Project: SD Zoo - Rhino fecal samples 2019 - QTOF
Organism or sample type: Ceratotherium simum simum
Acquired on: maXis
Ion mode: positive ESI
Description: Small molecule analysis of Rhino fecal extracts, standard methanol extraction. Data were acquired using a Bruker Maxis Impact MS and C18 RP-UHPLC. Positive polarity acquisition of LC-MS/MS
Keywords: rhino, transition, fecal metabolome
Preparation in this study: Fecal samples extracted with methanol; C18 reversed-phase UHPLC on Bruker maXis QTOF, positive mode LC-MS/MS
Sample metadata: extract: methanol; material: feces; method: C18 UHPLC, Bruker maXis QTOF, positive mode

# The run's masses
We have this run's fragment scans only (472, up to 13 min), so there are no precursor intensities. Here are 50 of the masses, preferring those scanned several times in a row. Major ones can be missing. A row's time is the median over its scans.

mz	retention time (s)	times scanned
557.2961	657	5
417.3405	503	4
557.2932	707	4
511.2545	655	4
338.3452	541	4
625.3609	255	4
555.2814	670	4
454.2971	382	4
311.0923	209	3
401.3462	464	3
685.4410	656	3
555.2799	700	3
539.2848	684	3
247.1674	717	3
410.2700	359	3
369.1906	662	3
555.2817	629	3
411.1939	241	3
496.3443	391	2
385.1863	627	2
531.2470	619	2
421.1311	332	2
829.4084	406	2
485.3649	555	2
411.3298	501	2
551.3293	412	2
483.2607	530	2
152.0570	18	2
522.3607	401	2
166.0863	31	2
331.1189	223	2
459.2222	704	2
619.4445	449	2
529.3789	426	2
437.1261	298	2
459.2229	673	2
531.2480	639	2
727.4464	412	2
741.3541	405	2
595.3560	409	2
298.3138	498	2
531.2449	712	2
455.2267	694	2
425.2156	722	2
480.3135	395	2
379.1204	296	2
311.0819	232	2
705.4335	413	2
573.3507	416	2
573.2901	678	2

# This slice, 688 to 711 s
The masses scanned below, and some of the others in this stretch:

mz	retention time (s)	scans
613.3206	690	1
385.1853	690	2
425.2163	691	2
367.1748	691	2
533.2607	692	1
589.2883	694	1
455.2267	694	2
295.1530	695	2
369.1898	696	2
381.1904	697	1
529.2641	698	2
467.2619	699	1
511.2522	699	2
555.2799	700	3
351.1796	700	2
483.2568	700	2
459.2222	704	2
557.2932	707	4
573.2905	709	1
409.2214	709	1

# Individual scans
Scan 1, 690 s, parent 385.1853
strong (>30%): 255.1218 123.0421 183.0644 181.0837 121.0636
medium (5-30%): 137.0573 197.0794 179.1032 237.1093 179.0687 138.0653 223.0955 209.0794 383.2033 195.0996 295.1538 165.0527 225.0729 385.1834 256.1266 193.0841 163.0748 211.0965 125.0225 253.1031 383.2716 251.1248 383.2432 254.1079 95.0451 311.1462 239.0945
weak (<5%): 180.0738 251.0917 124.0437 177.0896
Likely calcium adduct ion: CaC17H33N2O3S+.

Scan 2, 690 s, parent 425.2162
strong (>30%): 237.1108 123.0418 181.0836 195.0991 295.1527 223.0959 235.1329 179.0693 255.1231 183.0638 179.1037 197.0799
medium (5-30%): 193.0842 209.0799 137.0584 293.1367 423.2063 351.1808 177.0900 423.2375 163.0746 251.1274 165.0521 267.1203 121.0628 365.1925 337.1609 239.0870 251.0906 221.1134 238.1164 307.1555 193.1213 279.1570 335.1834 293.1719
Likely formula C20H34O8 ([M+Na]+, ion C20H34NaO8+).
Fragment ions:
365.1925 C18H30NaO6+
337.1609 C16H26NaO6+
335.1834 C17H28NaO5+
295.1527 C14H24NaO5+
293.1719 C15H26NaO4+
293.1367 C14H22NaO5+
279.1570 C14H24NaO4+
267.1203 C12H20NaO5+
251.0906 C11H16NaO5+
193.1213 C10H18NaO2+
193.0842 C9H14NaO3+
183.0638 C7H12NaO4+
181.0836 C8H14NaO3+
179.1037 C9H16NaO2+
177.0900 C9H14NaO2+
165.0521 C7H10NaO3+
163.0746 C8H12NaO2+
121.0628 C6H10NaO+

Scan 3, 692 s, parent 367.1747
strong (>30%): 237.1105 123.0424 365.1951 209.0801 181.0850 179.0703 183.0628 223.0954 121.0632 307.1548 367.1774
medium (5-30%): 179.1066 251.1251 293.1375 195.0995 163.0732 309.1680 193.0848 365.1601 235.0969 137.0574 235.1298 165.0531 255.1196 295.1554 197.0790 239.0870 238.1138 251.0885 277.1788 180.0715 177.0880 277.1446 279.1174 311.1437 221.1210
Likely formula C17H28O7 ([M+Na]+, ion C17H28NaO7+). This scan alone may not settle the call.
Fragment ions:
367.1774 precursor
309.1680 C15H26NaO5+
307.1548 C15H24NaO5+
251.1251 C12H20NaO4+
251.0885 C11H16NaO5+
235.1298 C12H20NaO3+
235.0969 C11H16NaO4+
223.0954 C10H16NaO4+
221.1210 C13H17O3+
193.0848 C9H14NaO3+
183.0628 C7H12NaO4+
181.0850 C8H14NaO3+
177.0880 C9H14NaO2+
165.0531 C7H10NaO3+
163.0732 C8H12NaO2+
121.0632 C6H10NaO+

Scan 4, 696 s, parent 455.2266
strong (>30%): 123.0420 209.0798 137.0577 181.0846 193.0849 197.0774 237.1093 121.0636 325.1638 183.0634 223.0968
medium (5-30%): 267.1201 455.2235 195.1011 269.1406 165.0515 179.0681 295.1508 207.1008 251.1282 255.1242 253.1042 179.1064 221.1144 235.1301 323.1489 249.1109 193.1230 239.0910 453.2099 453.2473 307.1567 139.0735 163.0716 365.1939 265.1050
Likely formula C21H36O9 ([M+Na]+, ion C21H36NaO9+). This scan alone may not settle the call.
Fragment ions:
455.2235 precursor
365.1939 C18H30NaO6+
323.1489 C15H24NaO6+
307.1567 C15H24NaO5+
295.1508 C14H24NaO5+
267.1201 C12H20NaO5+
265.1050 C12H18NaO5+
253.1042 C11H18NaO5+
249.1109 C12H18NaO4+
235.1301 C12H20NaO3+
221.1144 C11H18NaO3+
193.0849 C9H14NaO3+
183.0634 C7H12NaO4+
181.0846 C8H14NaO3+
139.0735 C6H12NaO2+
121.0636 C6H10NaO+

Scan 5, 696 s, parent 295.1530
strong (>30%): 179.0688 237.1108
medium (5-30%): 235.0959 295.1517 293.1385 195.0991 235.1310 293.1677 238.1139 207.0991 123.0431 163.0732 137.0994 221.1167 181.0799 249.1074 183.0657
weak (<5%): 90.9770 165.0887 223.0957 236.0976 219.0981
Ion formula probably C14H24NaO5+.
Fragment ions:
295.1517 precursor
235.1310 C12H20NaO3+
235.0959 C11H16NaO4+
207.0991 C10H16NaO3+
165.0887 C8H14NaO2+
163.0732 C8H12NaO2+
Possible structures for C14H24O5 [M+Na]+ (probability):
1,2-bis[(4S)-2,2-dimethyl-1,3-dioxolan-4-yl]but-3-en-2-ol, C=CC(O)(CC1COC(C)(C)O1)C1COC(C)(C)O1: 16%
none of these: 84%

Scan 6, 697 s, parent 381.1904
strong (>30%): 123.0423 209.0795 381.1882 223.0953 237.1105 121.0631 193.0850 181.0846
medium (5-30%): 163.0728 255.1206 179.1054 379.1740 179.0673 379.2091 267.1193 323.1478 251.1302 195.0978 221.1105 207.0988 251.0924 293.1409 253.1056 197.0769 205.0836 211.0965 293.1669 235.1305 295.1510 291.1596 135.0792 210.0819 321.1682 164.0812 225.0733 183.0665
Likely formula C18H30O7 ([M+Na]+, ion C18H30NaO7+). This scan alone may not settle the call.
Fragment ions:
381.1882 precursor
321.1682 C16H26NaO5+
295.1510 C14H24NaO5+
267.1193 C12H20NaO5+
253.1056 C11H18NaO5+
251.0924 C11H16NaO5+
235.1305 C12H20NaO3+
225.0733 C9H14NaO5+
223.0953 C10H16NaO4+
207.0988 C10H16NaO3+
205.0836 C10H14NaO3+
193.0850 C9H14NaO3+
183.0665 C9H11O4+
181.0846 C8H14NaO3+
179.1054 C9H16NaO2+
163.0728 C8H12NaO2+
135.0792 C7H12NaO+
121.0631 C6H10NaO+

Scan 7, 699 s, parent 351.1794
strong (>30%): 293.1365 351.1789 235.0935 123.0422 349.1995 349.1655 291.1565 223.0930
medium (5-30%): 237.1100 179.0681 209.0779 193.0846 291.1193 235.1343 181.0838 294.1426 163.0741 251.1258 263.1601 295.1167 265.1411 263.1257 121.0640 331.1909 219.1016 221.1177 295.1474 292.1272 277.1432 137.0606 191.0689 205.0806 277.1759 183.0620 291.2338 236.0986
Likely formula C17H28O6 ([M+Na]+, ion C17H28NaO6+).
Fragment ions:
351.1789 precursor
295.1167 C13H20NaO6+
293.1365 C14H22NaO5+
291.1565 C15H24NaO4+
291.1193 C14H20NaO5+
265.1411 C13H22NaO4+
263.1257 C13H20NaO4+
251.1258 C12H20NaO4+
235.0935 C11H16NaO4+
219.1016 C11H16NaO3+
193.0846 C9H14NaO3+
191.0689 C9H12NaO3+
181.0838 C8H14NaO3+
163.0741 C8H12NaO2+

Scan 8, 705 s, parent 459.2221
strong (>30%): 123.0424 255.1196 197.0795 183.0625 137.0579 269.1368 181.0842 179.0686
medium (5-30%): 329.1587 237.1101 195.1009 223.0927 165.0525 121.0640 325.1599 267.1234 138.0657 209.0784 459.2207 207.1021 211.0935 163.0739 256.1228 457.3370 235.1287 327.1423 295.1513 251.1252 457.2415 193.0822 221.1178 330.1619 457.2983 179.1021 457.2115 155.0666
Ion formula probably C20H36NaO10+. Another ion of the same compound would help confirm this.
Fragment ions:
459.2207 precursor
327.1423 C14H24NaO7+
295.1513 C14H24NaO5+
269.1368 C12H22NaO5+
267.1234 C12H20NaO5+
251.1252 C12H20NaO4+
211.0935 C9H16NaO4+
183.0625 C7H12NaO4+
181.0842 C8H14NaO3+
165.0525 C7H10NaO3+
163.0739 C8H12NaO2+

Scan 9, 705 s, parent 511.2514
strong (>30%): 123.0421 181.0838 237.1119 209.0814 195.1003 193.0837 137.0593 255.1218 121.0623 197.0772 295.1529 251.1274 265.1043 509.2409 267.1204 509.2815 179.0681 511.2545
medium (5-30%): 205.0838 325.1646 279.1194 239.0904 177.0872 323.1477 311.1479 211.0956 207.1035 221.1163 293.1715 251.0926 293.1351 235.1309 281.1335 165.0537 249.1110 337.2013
Ion formula probably C22H35N6O8+. This spectrum alone may not be enough to confirm it.
Fragment ions:
511.2545 precursor
207.1035 C12H15O3+
177.0872 C6H13N2O4+
121.0623 C3H9N2O3+
Possible structures for C22H34N6O8 [M+H]+ (probability):
CC(NC(=O)C1CCCN1C(=O)CNC(=O)C1CC(O)CN1C(=O)C1CCCN1C(=O)CN)C(=O)O: 39%
none of these: 61%

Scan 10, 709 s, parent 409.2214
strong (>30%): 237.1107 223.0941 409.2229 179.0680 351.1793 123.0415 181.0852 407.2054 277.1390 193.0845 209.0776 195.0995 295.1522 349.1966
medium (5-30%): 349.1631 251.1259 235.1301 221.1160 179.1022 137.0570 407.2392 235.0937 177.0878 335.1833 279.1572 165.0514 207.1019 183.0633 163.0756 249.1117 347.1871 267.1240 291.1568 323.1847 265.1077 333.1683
Ion formula probably C20H34NaO7+. This scan alone may not settle the call.
Fragment ions:
409.2229 precursor
349.1631 C17H26NaO6+
335.1833 C17H28NaO5+
295.1522 C14H24NaO5+
291.1568 C15H24NaO4+
279.1572 C14H24NaO4+
265.1077 C12H18NaO5+
251.1259 C12H20NaO4+
249.1117 C12H18NaO4+
235.1301 C12H20NaO3+
235.0937 C11H16NaO4+
223.0941 C10H16NaO4+
221.1160 C11H18NaO3+
193.0845 C9H14NaO3+
183.0633 C7H12NaO4+
177.0878 C9H14NaO2+

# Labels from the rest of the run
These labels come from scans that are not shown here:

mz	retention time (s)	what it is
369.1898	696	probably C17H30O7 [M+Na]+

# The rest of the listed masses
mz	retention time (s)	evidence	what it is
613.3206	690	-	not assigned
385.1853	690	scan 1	probably a calcium adduct ion
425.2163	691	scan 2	probably C20H34O8 [M+Na]+
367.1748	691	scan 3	probably C17H28O7 [M+Na]+
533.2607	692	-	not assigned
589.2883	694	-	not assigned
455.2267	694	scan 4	probably C21H36O9 [M+Na]+
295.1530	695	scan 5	tentatively C14H24NaO5+
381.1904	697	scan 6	probably C18H30O7 [M+Na]+
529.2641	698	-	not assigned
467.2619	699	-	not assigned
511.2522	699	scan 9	tentatively C22H35N6O8+
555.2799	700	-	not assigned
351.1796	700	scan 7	probably C17H28O6 [M+Na]+
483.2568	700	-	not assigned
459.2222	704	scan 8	tentatively C20H36NaO10+
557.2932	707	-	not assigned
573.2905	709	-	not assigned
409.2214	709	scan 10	tentatively C20H34NaO7+